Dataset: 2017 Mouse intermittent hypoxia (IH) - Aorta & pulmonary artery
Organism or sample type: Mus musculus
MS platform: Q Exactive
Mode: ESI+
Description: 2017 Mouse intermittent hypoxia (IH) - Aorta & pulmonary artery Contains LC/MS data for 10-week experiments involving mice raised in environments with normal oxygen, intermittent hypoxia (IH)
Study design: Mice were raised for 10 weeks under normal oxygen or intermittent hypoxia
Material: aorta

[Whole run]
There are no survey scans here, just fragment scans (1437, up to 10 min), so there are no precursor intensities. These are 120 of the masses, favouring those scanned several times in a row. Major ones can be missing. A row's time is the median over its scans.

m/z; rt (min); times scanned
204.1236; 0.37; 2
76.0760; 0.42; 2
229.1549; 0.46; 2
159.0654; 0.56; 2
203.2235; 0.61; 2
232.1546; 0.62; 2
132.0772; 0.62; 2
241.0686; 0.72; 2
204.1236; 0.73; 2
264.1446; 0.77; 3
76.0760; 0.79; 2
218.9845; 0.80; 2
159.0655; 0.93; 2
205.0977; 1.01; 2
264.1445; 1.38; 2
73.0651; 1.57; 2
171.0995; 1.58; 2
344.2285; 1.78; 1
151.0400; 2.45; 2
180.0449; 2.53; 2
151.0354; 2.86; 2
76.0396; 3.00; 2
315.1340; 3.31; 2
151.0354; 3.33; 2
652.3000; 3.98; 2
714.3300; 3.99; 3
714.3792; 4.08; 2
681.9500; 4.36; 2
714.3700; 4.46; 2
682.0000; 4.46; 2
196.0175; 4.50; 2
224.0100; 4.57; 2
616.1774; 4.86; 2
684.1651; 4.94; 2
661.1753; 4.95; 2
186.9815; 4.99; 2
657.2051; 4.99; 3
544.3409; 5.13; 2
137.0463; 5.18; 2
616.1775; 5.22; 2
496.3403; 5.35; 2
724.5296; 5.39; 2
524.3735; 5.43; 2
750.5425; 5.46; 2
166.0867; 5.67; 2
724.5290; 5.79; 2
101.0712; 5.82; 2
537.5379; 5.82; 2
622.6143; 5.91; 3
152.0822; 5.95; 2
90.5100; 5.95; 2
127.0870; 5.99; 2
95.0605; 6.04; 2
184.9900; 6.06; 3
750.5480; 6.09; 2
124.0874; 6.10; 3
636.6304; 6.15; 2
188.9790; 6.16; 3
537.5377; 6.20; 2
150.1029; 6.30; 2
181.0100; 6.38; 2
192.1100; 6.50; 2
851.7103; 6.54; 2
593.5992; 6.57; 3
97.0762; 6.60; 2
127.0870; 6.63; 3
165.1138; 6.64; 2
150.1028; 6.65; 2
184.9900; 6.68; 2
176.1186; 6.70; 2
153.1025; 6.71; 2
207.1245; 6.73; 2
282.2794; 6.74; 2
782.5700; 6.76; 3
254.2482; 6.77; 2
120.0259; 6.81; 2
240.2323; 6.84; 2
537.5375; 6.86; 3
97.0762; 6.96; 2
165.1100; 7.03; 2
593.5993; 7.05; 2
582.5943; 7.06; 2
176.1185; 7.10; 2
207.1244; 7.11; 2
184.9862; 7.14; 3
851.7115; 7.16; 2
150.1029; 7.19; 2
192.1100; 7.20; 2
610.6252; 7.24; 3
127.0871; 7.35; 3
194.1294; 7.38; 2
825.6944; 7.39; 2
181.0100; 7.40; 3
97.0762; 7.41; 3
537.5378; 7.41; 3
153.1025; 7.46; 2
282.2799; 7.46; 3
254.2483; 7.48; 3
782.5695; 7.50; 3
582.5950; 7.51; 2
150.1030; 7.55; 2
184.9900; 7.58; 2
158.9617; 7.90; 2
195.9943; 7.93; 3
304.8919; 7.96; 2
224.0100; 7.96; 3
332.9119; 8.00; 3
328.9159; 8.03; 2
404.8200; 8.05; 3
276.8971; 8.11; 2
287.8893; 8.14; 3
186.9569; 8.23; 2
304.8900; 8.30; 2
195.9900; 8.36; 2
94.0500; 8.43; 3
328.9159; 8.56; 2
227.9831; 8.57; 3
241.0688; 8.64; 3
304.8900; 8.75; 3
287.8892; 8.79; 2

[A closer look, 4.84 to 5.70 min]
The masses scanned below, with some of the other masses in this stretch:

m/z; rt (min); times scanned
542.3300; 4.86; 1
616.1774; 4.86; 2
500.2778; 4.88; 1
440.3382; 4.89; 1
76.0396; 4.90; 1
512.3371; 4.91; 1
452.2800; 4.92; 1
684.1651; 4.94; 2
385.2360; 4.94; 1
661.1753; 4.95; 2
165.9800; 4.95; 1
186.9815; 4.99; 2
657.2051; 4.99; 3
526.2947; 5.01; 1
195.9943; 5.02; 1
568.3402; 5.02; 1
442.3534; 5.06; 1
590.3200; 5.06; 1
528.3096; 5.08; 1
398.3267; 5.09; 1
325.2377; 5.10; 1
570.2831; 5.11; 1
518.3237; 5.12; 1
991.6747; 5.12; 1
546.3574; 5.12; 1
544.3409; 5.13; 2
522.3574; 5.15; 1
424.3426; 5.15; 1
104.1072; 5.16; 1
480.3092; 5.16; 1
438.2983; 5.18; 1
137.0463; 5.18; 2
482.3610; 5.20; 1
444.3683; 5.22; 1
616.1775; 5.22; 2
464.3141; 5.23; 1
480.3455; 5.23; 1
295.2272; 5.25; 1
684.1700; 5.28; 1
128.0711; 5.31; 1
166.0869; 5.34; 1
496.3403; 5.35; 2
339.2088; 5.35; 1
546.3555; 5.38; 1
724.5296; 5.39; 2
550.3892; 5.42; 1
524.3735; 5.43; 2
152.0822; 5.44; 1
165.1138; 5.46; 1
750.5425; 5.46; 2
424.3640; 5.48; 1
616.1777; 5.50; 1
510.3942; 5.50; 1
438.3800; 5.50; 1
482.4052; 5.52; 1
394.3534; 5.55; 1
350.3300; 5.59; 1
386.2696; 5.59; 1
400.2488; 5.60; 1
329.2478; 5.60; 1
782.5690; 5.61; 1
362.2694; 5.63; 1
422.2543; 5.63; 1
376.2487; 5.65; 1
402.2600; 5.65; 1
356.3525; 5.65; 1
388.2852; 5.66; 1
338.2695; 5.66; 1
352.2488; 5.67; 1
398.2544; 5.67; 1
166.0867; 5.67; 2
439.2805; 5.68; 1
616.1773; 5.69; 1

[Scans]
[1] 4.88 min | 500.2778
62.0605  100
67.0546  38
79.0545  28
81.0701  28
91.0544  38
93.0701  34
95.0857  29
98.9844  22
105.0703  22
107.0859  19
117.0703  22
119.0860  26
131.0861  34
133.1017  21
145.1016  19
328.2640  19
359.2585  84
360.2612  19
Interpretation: Fragments are those of a lysophosphatidylethanolamine. Mass fits LPE 20:5, C25H42NO7P, as [M+H]+.
Peak assignments:
m/z 62.0605 C2H8NO+
m/z 67.0546 C5H7+
m/z 79.0545 C6H7+
m/z 81.0701 C6H9+
m/z 91.0544 C7H7+
m/z 93.0701 C7H9+
m/z 95.0857 C7H11+
m/z 98.9844 H4O4P+
m/z 105.0703 C8H9+
m/z 107.0859 C8H11+
m/z 117.0703 C9H9+
m/z 119.0860 C9H11+
m/z 131.0861 C10H11+
m/z 133.1017 C10H13+
m/z 145.1016 C11H13+
m/z 328.2640 C22H34NO+
m/z 359.2585 C23H35O3+

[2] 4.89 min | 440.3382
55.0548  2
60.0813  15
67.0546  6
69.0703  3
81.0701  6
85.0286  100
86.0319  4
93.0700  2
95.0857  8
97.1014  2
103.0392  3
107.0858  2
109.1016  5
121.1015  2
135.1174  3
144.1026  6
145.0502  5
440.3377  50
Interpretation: Level 3: CAR 18:2;O | C25H45NO5 | [M+H]+.
Peak assignments:
m/z 60.0813 C3H10N+
m/z 67.0546 C5H7+
m/z 81.0701 C6H9+
m/z 85.0286 C4H5O2+
m/z 95.0857 C7H11+
m/z 109.1016 C8H13+
m/z 144.1026 C7H14NO2+
m/z 145.0502 C6H9O4+
m/z 440.3377 C25H46NO5+ precursor

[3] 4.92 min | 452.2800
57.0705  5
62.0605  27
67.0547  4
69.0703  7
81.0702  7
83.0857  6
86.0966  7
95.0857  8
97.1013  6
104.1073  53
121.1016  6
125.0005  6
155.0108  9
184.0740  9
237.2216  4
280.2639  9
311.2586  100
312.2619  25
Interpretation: Ion formula C21H43NO7P+; adduct and structure open. (p = 1.00). Class: Glycerophospholipids.
Peak assignments:
m/z 57.0705 C4H9+
m/z 62.0605 C2H8NO+
m/z 69.0703 C5H9+
m/z 81.0702 C6H9+
m/z 83.0857 C6H11+
m/z 86.0966 C5H12N+
m/z 95.0857 C7H11+
m/z 97.1013 C7H13+
m/z 104.1073 C5H14NO+
m/z 121.1016 C9H13+
m/z 125.0005 C2H6O4P+
m/z 155.0108 C3H8O5P+
m/z 184.0740 C5H15NO4P+
m/z 280.2639 C18H34NO+
m/z 311.2586 C19H35O3+

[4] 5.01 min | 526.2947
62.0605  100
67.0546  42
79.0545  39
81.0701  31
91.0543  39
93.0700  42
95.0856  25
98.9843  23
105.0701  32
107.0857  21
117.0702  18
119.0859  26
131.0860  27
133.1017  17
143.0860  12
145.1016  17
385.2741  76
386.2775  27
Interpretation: lysophosphatidylethanolamine; LPE 22:6; C27H44NO7P; [M+H]+. The chain is known only by its carbons and double bonds.
Peak assignments:
m/z 62.0605 C2H8NO+
m/z 67.0546 C5H7+
m/z 79.0545 C6H7+
m/z 81.0701 C6H9+
m/z 91.0543 C7H7+
m/z 93.0700 C7H9+
m/z 95.0856 C7H11+
m/z 98.9843 H4O4P+
m/z 105.0701 C8H9+
m/z 107.0857 C8H11+
m/z 117.0702 C9H9+
m/z 119.0859 C9H11+
m/z 131.0860 C10H11+
m/z 133.1017 C10H13+
m/z 143.0860 C11H11+
m/z 145.1016 C11H13+
m/z 385.2741 C25H37O3+

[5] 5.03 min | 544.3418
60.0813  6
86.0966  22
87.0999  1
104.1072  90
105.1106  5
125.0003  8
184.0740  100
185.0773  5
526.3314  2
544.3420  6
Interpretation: Lipid: LPC 20:4 (C28H50NO7P, [M+H]+).
Peak assignments:
m/z 60.0813 C3H10N+
m/z 86.0966 C5H12N+
m/z 104.1072 C5H14NO+
m/z 125.0003 C2H6O4P+
m/z 184.0740 C5H15NO4P+
m/z 544.3420 C28H51NO7P+ precursor

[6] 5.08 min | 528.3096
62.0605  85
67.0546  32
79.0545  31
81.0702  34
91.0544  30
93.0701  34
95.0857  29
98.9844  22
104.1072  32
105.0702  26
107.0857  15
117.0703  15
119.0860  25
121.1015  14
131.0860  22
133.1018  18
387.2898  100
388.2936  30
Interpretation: Ion formula C27H47NO7P+; adduct and structure open. (p = 1.00). Class: Glycerophospholipids.
Peak assignments:
m/z 62.0605 C2H8NO+
m/z 67.0546 C5H7+
m/z 79.0545 C6H7+
m/z 81.0702 C6H9+
m/z 91.0544 C7H7+
m/z 93.0701 C7H9+
m/z 95.0857 C7H11+
m/z 98.9844 H4O4P+
m/z 104.1072 C5H14NO+
m/z 105.0702 C8H9+
m/z 107.0857 C8H11+
m/z 117.0703 C9H9+
m/z 119.0860 C9H11+
m/z 121.1015 C9H13+
m/z 131.0860 C10H11+
m/z 133.1018 C10H13+
m/z 387.2898 C25H39O3+

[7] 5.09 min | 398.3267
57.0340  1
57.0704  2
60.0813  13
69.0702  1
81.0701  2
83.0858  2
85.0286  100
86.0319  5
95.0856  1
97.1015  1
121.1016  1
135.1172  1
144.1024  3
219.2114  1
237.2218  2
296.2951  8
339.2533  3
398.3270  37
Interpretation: Lipid: CAR 16:1 (C23H43NO4, [M+H]+).
Peak assignments:
m/z 60.0813 C3H10N+
m/z 85.0286 C4H5O2+
m/z 296.2951 C19H38NO+
m/z 398.3270 C23H44NO4+ precursor

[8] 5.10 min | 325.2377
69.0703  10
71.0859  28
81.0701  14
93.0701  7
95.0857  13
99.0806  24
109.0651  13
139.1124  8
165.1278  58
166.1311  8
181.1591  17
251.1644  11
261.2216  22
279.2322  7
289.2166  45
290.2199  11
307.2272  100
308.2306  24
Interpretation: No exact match. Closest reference: FA 18:2;O ([M+H]+ 297.2424), shifted by +27.9949 (+CO). That gives C19H32O4 ([M+H]+). The scaffold is a hypothesis.
Peak assignments:
m/z 81.0701 C6H9+
m/z 93.0701 C7H9+
m/z 95.0857 C7H11+
m/z 99.0806 C6H11O+
m/z 109.0651 C7H9O+
m/z 139.1124 C9H15O+
m/z 165.1278 C11H17O+
m/z 181.1591 C12H21O+
m/z 251.1644 C15H23O3+ (C4H10O lost)
m/z 261.2216 C18H29O+ (CH2O2 + H2O lost)
m/z 279.2322 C18H31O2+ (CH2O2 lost)
m/z 289.2166 C19H29O2+ (2 H2O lost)
m/z 307.2272 C19H31O3+ (H2O lost)

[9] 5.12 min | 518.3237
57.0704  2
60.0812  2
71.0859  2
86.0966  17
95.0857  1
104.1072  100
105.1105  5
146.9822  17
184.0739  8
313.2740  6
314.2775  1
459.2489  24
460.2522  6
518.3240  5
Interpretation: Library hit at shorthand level: LPC 16:0 | C24H50NO7P | [M+Na]+. Compound class: lysophosphatidylcholine.
Peak assignments:
m/z 57.0704 C4H9+
m/z 60.0812 C3H10N+
m/z 71.0859 C5H11+
m/z 86.0966 C5H12N+
m/z 95.0857 C7H11+
m/z 104.1072 C5H14NO+
m/z 146.9822 C2H5NaO4P+
m/z 313.2740 C19H37O3+
m/z 459.2489 C21H41NaO7P+ (C3H9N lost)
m/z 518.3240 C24H50NNaO7P+ precursor

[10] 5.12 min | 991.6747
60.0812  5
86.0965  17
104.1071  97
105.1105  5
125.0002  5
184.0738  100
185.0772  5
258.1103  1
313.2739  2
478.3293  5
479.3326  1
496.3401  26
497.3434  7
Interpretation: Elutes with scan 9, and together they fit one molecule, C24H50NO7P, as [M+Na]+ there and [2M+H]+ here. The ion is then C48H101N2O14P2+.
Peak assignments:
m/z 60.0812 C3H10N+
m/z 86.0965 C5H12N+
m/z 104.1071 C5H14NO+
m/z 125.0002 C2H6O4P+
m/z 184.0738 C5H15NO4P+
m/z 478.3293 C24H49NO6P+
m/z 496.3401 C24H51NO7P+

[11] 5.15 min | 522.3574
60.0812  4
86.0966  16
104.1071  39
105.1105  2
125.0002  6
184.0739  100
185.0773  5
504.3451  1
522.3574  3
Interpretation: Level 3: LPC 18:1 | C26H52NO7P | [M+H]+.
Peak assignments:
m/z 60.0812 C3H10N+
m/z 86.0966 C5H12N+
m/z 104.1071 C5H14NO+
m/z 125.0002 C2H6O4P+
m/z 184.0739 C5H15NO4P+
m/z 522.3574 C26H53NO7P+ precursor

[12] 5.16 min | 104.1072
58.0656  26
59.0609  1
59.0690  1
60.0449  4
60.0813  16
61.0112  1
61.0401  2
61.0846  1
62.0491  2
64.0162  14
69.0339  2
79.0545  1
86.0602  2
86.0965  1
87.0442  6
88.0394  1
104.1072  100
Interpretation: Ion formula C5H14NO+; adduct and structure open. (p = 1.00). Class: Organonitrogen compounds. May be an in-source fragment.
Peak assignments:
m/z 58.0656 C3H8N+ (C2H6O lost)
m/z 60.0449 C2H6NO+ (C3H8 lost)
m/z 60.0813 C3H10N+ (C2H4O lost)
m/z 104.1072 C5H14NO+ precursor

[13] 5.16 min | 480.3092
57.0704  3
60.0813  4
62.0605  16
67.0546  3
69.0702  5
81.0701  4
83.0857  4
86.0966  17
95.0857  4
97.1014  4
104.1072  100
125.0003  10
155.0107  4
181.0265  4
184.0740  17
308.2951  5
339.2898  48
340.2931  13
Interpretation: Ion formula C23H47NO7P+; adduct and structure open. (p = 1.00). Class: Glycerophospholipids.
Peak assignments:
m/z 60.0813 C3H10N+
m/z 62.0605 C2H8NO+
m/z 69.0702 C5H9+
m/z 83.0857 C6H11+
m/z 86.0966 C5H12N+
m/z 95.0857 C7H11+
m/z 104.1072 C5H14NO+
m/z 125.0003 C2H6O4P+
m/z 155.0107 C3H8O5P+
m/z 184.0740 C5H15NO4P+
m/z 308.2951 C20H38NO+
m/z 339.2898 C21H39O3+

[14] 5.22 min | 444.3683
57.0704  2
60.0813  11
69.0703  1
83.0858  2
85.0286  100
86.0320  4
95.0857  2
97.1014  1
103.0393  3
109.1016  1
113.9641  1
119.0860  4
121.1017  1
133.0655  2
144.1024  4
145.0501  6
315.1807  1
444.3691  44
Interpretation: acylcarnitine; CAR 18:0;O; C25H49NO5; [M+H]+. Only the carbons, unsaturation and extra oxygens of the chain are known.
Peak assignments:
m/z 60.0813 C3H10N+
m/z 85.0286 C4H5O2+
m/z 145.0501 C6H9O4+
m/z 444.3691 C25H50NO5+ precursor

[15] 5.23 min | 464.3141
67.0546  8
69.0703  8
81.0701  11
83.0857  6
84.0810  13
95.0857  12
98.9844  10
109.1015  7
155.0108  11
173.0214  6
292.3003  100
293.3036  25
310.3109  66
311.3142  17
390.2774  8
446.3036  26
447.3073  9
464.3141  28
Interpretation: Likely formula C23H46NO6P ([M+H]+, ion C23H47NO6P+). (p = 0.97). Class: Glycerophospholipids.
Peak assignments:
m/z 67.0546 C5H7+
m/z 69.0703 C5H9+
m/z 81.0701 C6H9+
m/z 83.0857 C6H11+
m/z 84.0810 C5H10N+
m/z 95.0857 C7H11+
m/z 98.9844 H4O4P+
m/z 109.1015 C8H13+
m/z 155.0108 C3H8O5P+
m/z 173.0214 C3H10O6P+
m/z 292.3003 C20H38N+
m/z 310.3109 C20H40NO+
m/z 390.2774 C20H41NO4P+ (C3H6O2 lost)
m/z 446.3036 C23H45NO5P+ (H2O lost)
m/z 464.3141 C23H47NO6P+ precursor
Structure candidates for C23H46NO6P [M+H]+, most likely first:
CCCCCC=CCC=CCCCCCCCCNCCOP(=O)(O)OCC(O)CO (in silico): 13%
other: 87%

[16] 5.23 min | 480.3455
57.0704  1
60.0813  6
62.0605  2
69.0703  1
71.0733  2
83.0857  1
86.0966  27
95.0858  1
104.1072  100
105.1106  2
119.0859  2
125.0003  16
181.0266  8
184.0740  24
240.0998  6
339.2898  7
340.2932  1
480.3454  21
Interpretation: Ion formula C24H51NO6P+; adduct and structure open. (p = 1.00). Class: Glycerophospholipids.
Peak assignments:
m/z 60.0813 C3H10N+
m/z 86.0966 C5H12N+
m/z 104.1072 C5H14NO+
m/z 125.0003 C2H6O4P+
m/z 181.0266 C5H10O5P+
m/z 184.0740 C5H15NO4P+
m/z 240.0998 C8H19NO5P+
m/z 339.2898 C21H39O3+
m/z 480.3454 C24H51NO6P+ precursor

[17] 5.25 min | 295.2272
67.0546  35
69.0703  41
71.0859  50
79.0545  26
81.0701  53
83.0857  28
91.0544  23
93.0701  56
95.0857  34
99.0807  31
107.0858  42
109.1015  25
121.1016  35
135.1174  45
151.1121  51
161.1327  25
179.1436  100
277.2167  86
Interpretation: Likely formula C18H30O3 ([M+H]+, ion C18H31O3+). (p = 0.92).
Peak assignments:
m/z 67.0546 C5H7+
m/z 69.0703 C5H9+
m/z 71.0859 C5H11+
m/z 79.0545 C6H7+
m/z 81.0701 C6H9+
m/z 83.0857 C6H11+
m/z 91.0544 C7H7+
m/z 93.0701 C7H9+
m/z 95.0857 C7H11+
m/z 99.0807 C6H11O+
m/z 107.0858 C8H11+
m/z 109.1015 C8H13+
m/z 121.1016 C9H13+
m/z 135.1174 C10H15+
m/z 151.1121 C10H15O+
m/z 161.1327 C12H17+
m/z 179.1436 C12H19O+
m/z 277.2167 C18H29O2+ (H2O lost)

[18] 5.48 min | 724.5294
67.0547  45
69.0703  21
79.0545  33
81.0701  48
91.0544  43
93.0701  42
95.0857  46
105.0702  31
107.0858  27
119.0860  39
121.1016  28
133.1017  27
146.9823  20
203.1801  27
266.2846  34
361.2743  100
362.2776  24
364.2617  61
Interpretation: Ion formula C41H75NO7P+; adduct and structure open. (p = 1.00). Class: Glycerophospholipids.
Peak assignments:
m/z 67.0547 C5H7+
m/z 69.0703 C5H9+
m/z 79.0545 C6H7+
m/z 81.0701 C6H9+
m/z 91.0544 C7H7+
m/z 93.0701 C7H9+
m/z 95.0857 C7H11+
m/z 105.0702 C8H9+
m/z 107.0858 C8H11+
m/z 119.0860 C9H11+
m/z 121.1016 C9H13+
m/z 133.1017 C10H13+
m/z 203.1801 C15H23+
m/z 266.2846 C18H36N+
m/z 361.2743 C23H37O3+
m/z 364.2617 C18H39NO4P+

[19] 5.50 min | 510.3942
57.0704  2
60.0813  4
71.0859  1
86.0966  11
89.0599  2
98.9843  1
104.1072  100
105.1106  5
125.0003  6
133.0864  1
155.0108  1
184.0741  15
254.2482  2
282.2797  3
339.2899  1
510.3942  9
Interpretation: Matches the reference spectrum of LPC O-18:0: C26H56NO6P, ion [M+H]+. The spectrum gives chain length, not branching or attachment site. Compound class: ether lysophosphatidylcholine.
Peak assignments:
m/z 57.0704 C4H9+
m/z 60.0813 C3H10N+
m/z 71.0859 C5H11+
m/z 86.0966 C5H12N+
m/z 104.1072 C5H14NO+
m/z 125.0003 C2H6O4P+
m/z 184.0741 C5H15NO4P+
m/z 510.3942 C26H57NO6P+ precursor

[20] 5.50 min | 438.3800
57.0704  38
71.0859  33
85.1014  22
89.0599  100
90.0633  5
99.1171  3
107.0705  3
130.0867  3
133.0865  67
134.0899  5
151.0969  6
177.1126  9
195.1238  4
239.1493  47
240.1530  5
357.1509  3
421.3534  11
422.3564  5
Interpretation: Likely formula C23H48O6 ([M+NH4]+, ion C23H52NO6+). (p = 0.99). Class: Organooxygen compounds.
Peak assignments:
m/z 57.0704 C4H9+
m/z 71.0859 C5H11+
m/z 85.1014 C6H13+
m/z 151.0969 C6H15O4+
m/z 195.1238 C8H19O5+
m/z 239.1493 C10H23O6+
m/z 421.3534 C23H49O6+ (NH3 lost)

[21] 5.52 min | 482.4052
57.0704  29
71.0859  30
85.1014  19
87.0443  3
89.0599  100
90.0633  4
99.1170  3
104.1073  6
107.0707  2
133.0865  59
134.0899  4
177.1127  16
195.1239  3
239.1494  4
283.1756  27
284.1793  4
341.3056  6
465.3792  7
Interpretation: Likely formula C25H52O7 ([M+NH4]+, ion C25H56NO7+). (p = 1.00). Class: Organooxygen compounds.
Peak assignments:
m/z 57.0704 C4H9+
m/z 71.0859 C5H11+
m/z 85.1014 C6H13+
m/z 239.1494 C10H23O6+
m/z 283.1756 C12H27O7+
m/z 465.3792 C25H53O7+ (NH3 lost)

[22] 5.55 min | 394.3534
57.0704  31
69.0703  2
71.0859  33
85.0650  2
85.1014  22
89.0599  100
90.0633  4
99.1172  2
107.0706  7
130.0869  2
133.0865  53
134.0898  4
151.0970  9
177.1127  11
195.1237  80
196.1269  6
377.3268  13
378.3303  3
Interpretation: Likely formula C21H44O5 ([M+NH4]+, ion C21H48NO5+). (p = 0.99). Class: Organooxygen compounds.
Peak assignments:
m/z 57.0704 C4H9+
m/z 71.0859 C5H11+
m/z 85.1014 C6H13+
m/z 107.0706 C4H11O3+
m/z 151.0970 C6H15O4+
m/z 195.1237 C8H19O5+
m/z 377.3268 C21H45O5+ (NH3 lost)

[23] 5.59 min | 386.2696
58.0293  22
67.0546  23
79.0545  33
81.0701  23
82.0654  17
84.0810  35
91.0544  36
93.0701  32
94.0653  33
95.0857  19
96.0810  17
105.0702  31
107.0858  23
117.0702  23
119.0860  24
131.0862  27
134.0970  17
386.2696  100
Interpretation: Ion formula C24H36NO3+; adduct and structure open. (p = 0.98).
Peak assignments:
m/z 58.0293 C2H4NO+
m/z 67.0546 C5H7+
m/z 79.0545 C6H7+
m/z 81.0701 C6H9+
m/z 82.0654 C5H8N+
m/z 84.0810 C5H10N+
m/z 91.0544 C7H7+
m/z 93.0701 C7H9+
m/z 94.0653 C6H8N+
m/z 95.0857 C7H11+
m/z 96.0810 C6H10N+
m/z 105.0702 C8H9+
m/z 107.0858 C8H11+
m/z 117.0702 C9H9+
m/z 119.0860 C9H11+
m/z 131.0862 C10H11+
m/z 134.0970 C9H12N+
m/z 386.2696 C24H36NO3+ precursor

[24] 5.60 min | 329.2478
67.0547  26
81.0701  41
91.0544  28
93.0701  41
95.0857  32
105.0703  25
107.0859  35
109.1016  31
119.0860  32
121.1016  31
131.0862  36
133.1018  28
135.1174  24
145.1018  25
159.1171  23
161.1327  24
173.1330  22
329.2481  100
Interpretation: Ion formula C22H33O2+; adduct and structure open. (p = 1.00). Class: Fatty Acyls.
Peak assignments:
m/z 67.0547 C5H7+
m/z 81.0701 C6H9+
m/z 91.0544 C7H7+
m/z 93.0701 C7H9+
m/z 95.0857 C7H11+
m/z 105.0703 C8H9+
m/z 107.0859 C8H11+
m/z 109.1016 C8H13+
m/z 119.0860 C9H11+
m/z 121.1016 C9H13+
m/z 131.0862 C10H11+
m/z 133.1018 C10H13+
m/z 135.1174 C10H15+
m/z 145.1018 C11H13+
m/z 159.1171 C12H15+
m/z 161.1327 C12H17+
m/z 173.1330 C13H17+
m/z 329.2481 C22H33O2+ precursor

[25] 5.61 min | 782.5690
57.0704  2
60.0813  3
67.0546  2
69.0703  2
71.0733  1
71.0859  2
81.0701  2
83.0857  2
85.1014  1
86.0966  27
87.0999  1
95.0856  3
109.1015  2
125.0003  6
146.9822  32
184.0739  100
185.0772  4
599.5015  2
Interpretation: Ion formula C42H82NNaO8P+; adduct and structure open. (p = 0.95). Class: Glycerophospholipids.
Peak assignments:
m/z 86.0966 C5H12N+
m/z 146.9822 C2H5NaO4P+

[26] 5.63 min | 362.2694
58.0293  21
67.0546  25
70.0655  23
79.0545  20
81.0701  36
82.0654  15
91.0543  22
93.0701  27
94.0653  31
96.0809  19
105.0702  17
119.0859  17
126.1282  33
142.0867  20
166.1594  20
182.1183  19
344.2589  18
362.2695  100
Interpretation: Ion formula C22H36NO3+; adduct and structure open. (p = 0.98).
Peak assignments:
m/z 58.0293 C2H4NO+
m/z 67.0546 C5H7+
m/z 70.0655 C4H8N+
m/z 79.0545 C6H7+
m/z 81.0701 C6H9+
m/z 82.0654 C5H8N+
m/z 91.0543 C7H7+
m/z 93.0701 C7H9+
m/z 94.0653 C6H8N+
m/z 96.0809 C6H10N+
m/z 105.0702 C8H9+
m/z 119.0859 C9H11+
m/z 126.1282 C8H16N+
m/z 142.0867 C7H12NO2+
m/z 166.1594 C11H20N+
m/z 182.1183 C10H16NO2+
m/z 344.2589 C22H34NO2+ (H2O lost)
m/z 362.2695 C22H36NO3+ precursor

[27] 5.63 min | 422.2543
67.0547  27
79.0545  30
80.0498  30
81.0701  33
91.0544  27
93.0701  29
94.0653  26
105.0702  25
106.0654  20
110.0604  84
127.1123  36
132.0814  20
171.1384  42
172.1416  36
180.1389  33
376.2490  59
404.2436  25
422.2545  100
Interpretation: Ion formula C23H36NO6+; adduct and structure open. (p = 0.93).
Peak assignments:
m/z 67.0547 C5H7+
m/z 79.0545 C6H7+
m/z 80.0498 C5H6N+
m/z 81.0701 C6H9+
m/z 91.0544 C7H7+
m/z 93.0701 C7H9+
m/z 94.0653 C6H8N+
m/z 105.0702 C8H9+
m/z 106.0654 C7H8N+
m/z 110.0604 C6H8NO+
m/z 127.1123 C8H15O+
m/z 132.0814 C9H10N+
m/z 171.1384 C10H19O2+
m/z 180.1389 C11H18NO+
m/z 376.2490 C22H34NO4+ (CH2O2 lost)
m/z 404.2436 C23H34NO5+ (H2O lost)
m/z 422.2545 C23H36NO6+ precursor

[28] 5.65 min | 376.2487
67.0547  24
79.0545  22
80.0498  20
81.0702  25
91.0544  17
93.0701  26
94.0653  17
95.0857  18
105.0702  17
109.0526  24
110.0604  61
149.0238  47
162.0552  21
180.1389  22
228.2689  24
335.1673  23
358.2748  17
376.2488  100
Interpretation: Best ion formula, uncertain: C22H34NO4+. (p = 0.54).
Peak assignments:
m/z 67.0547 C5H7+
m/z 79.0545 C6H7+
m/z 80.0498 C5H6N+
m/z 81.0702 C6H9+
m/z 91.0544 C7H7+
m/z 93.0701 C7H9+
m/z 94.0653 C6H8N+
m/z 95.0857 C7H11+
m/z 105.0702 C8H9+
m/z 109.0526 C6H7NO+•
m/z 110.0604 C6H8NO+
m/z 149.0238 C8H5O3+
m/z 162.0552 C9H8NO2+
m/z 180.1389 C11H18NO+
m/z 376.2488 C22H34NO4+ precursor

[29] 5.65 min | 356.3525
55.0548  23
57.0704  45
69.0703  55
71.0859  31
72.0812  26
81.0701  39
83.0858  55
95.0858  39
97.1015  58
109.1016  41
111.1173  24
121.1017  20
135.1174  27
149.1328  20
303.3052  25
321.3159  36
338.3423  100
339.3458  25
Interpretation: Likely formula C22H45NO2 ([M+H]+, ion C22H46NO2+). (p = 0.93). Class: Fatty Acyls.
Peak assignments:
m/z 55.0548 C4H7+
m/z 57.0704 C4H9+
m/z 69.0703 C5H9+
m/z 71.0859 C5H11+
m/z 72.0812 C4H10N+
m/z 81.0701 C6H9+
m/z 83.0858 C6H11+
m/z 95.0858 C7H11+
m/z 97.1015 C7H13+
m/z 109.1016 C8H13+
m/z 111.1173 C8H15+
m/z 121.1017 C9H13+
m/z 135.1174 C10H15+
m/z 149.1328 C11H17+
m/z 303.3052 C22H39+ (2 H2O + NH3 lost)
m/z 321.3159 C22H41O+ (H2O + NH3 lost)
m/z 338.3423 C22H44NO+ (H2O lost)

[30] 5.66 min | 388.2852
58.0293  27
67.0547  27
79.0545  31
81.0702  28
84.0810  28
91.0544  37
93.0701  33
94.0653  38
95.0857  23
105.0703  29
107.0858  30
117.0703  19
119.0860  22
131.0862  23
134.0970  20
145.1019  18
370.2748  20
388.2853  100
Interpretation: Ion formula C24H38NO3+; adduct and structure open. (p = 0.99).
Peak assignments:
m/z 58.0293 C2H4NO+
m/z 67.0547 C5H7+
m/z 79.0545 C6H7+
m/z 81.0702 C6H9+
m/z 84.0810 C5H10N+
m/z 91.0544 C7H7+
m/z 93.0701 C7H9+
m/z 94.0653 C6H8N+
m/z 95.0857 C7H11+
m/z 105.0703 C8H9+
m/z 107.0858 C8H11+
m/z 117.0703 C9H9+
m/z 119.0860 C9H11+
m/z 131.0862 C10H11+
m/z 134.0970 C9H12N+
m/z 145.1019 C11H13+
m/z 370.2748 C24H36NO2+ (H2O lost)
m/z 388.2853 C24H38NO3+ precursor

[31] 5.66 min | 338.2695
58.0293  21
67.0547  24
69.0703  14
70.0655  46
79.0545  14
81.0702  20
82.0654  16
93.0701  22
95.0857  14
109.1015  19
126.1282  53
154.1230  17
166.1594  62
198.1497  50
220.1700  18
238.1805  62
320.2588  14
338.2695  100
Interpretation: Ion formula C20H36NO3+; adduct and structure open. (p = 0.97).
Peak assignments:
m/z 58.0293 C2H4NO+
m/z 67.0547 C5H7+
m/z 69.0703 C5H9+
m/z 70.0655 C4H8N+
m/z 79.0545 C6H7+
m/z 81.0702 C6H9+
m/z 82.0654 C5H8N+
m/z 93.0701 C7H9+
m/z 95.0857 C7H11+
m/z 109.1015 C8H13+
m/z 126.1282 C8H16N+
m/z 154.1230 C9H16NO+
m/z 166.1594 C11H20N+
m/z 198.1497 C11H20NO2+
m/z 220.1700 C14H22NO+
m/z 238.1805 C14H24NO2+
m/z 320.2588 C20H34NO2+ (H2O lost)
m/z 338.2695 C20H36NO3+ precursor

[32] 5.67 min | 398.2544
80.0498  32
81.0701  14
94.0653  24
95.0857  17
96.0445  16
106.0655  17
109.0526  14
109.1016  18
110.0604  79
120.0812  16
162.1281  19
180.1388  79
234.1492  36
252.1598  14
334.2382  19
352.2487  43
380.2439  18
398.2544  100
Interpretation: Ion formula C21H36NO6+; adduct and structure open. (p = 0.97).
Peak assignments:
m/z 80.0498 C5H6N+
m/z 81.0701 C6H9+
m/z 94.0653 C6H8N+
m/z 95.0857 C7H11+
m/z 96.0445 C5H6NO+
m/z 106.0655 C7H8N+
m/z 109.0526 C6H7NO+•
m/z 109.1016 C8H13+
m/z 110.0604 C6H8NO+
m/z 120.0812 C8H10N+
m/z 162.1281 C11H16N+
m/z 180.1388 C11H18NO+
m/z 234.1492 C14H20NO2+
m/z 252.1598 C14H22NO3+
m/z 334.2382 C20H32NO3+ (CH2O2 + H2O lost)
m/z 352.2487 C20H34NO4+ (CH2O2 lost)
m/z 380.2439 C21H34NO5+ (H2O lost)
m/z 398.2544 C21H36NO6+ precursor

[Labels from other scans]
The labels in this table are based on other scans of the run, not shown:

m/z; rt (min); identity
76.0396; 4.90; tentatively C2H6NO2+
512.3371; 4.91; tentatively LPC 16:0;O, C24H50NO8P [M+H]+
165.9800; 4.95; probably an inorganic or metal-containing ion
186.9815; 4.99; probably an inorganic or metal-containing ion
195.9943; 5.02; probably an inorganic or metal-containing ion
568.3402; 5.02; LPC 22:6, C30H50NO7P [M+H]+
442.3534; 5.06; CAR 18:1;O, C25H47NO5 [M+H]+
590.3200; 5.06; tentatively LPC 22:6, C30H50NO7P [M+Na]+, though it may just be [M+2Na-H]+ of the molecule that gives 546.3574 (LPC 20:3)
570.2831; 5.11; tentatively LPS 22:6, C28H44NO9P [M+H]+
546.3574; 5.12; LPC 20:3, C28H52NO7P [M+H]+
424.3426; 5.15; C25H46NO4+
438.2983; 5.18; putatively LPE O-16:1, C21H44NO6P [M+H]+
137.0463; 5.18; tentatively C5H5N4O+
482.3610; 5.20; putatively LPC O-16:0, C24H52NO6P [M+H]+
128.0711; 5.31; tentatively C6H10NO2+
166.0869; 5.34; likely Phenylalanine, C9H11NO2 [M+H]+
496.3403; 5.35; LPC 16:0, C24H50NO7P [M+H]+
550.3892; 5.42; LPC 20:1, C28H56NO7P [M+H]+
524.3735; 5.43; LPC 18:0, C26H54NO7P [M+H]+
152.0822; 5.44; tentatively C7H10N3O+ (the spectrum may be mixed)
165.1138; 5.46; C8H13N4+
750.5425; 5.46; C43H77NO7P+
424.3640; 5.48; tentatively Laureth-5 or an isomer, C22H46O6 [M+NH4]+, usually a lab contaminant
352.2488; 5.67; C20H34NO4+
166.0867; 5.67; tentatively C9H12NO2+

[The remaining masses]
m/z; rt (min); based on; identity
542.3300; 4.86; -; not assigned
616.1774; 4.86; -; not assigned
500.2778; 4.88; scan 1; LPE 20:5, C25H42NO7P [M+H]+
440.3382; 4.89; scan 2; CAR 18:2;O, C25H45NO5 [M+H]+
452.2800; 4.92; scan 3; C21H43NO7P+
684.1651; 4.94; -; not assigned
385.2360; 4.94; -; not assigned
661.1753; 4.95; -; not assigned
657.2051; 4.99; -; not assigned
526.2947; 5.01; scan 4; LPE 22:6, C27H44NO7P [M+H]+
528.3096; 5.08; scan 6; C27H47NO7P+
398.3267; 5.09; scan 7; CAR 16:1, C23H43NO4 [M+H]+
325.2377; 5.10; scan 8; probably C19H32O4 [M+H]+
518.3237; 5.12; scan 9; putatively LPC 16:0, C24H50NO7P [M+Na]+
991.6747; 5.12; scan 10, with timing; probably [2M+H]+ of the molecule that gives 518.3237 (putatively LPC 16:0)
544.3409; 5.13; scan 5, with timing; LPC 20:4, C28H50NO7P [M+H]+, though it may just be [M+Na]+ of the molecule that gives 522.3574 (LPC 18:1)
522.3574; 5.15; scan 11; LPC 18:1, C26H52NO7P [M+H]+
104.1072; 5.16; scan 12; C5H14NO+
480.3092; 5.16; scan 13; C23H47NO7P+
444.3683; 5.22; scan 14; CAR 18:0;O, C25H49NO5 [M+H]+
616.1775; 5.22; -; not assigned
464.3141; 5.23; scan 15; probably C23H46NO6P [M+H]+
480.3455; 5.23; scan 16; C24H51NO6P+
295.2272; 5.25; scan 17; probably C18H30O3 [M+H]+
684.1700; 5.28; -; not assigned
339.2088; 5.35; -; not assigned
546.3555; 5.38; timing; probably [M+Na]+ of the molecule that gives 524.3735 (LPC 18:0)
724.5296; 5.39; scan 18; C41H75NO7P+
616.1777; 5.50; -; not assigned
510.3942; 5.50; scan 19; putatively LPC O-18:0, C26H56NO6P [M+H]+
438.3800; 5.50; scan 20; probably C23H48O6 [M+NH4]+
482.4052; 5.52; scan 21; probably C25H52O7 [M+NH4]+
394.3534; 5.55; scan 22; probably C21H44O5 [M+NH4]+
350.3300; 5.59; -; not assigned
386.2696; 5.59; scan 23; C24H36NO3+
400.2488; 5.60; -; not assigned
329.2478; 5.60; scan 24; C22H33O2+
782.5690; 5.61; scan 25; C42H82NNaO8P+
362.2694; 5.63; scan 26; C22H36NO3+
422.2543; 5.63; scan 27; C23H36NO6+
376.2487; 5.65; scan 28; tentatively C22H34NO4+
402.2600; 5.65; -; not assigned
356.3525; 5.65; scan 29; probably C22H45NO2 [M+H]+
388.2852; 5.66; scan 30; C24H38NO3+
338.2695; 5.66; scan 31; C20H36NO3+
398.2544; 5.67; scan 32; C21H36NO6+
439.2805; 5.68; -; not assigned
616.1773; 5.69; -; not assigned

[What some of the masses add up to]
- At 5.12 min, 2 masses probably come from one molecule, putatively LPC 16:0 (C24H50NO7P): 518.3237 [M+Na]+ and 991.6747 [2M+H]+.
- At 5.43 min, 2 masses probably come from one molecule, LPC 18:0 (C26H54NO7P): 524.3735 [M+H]+ and 546.3555 [M+Na]+.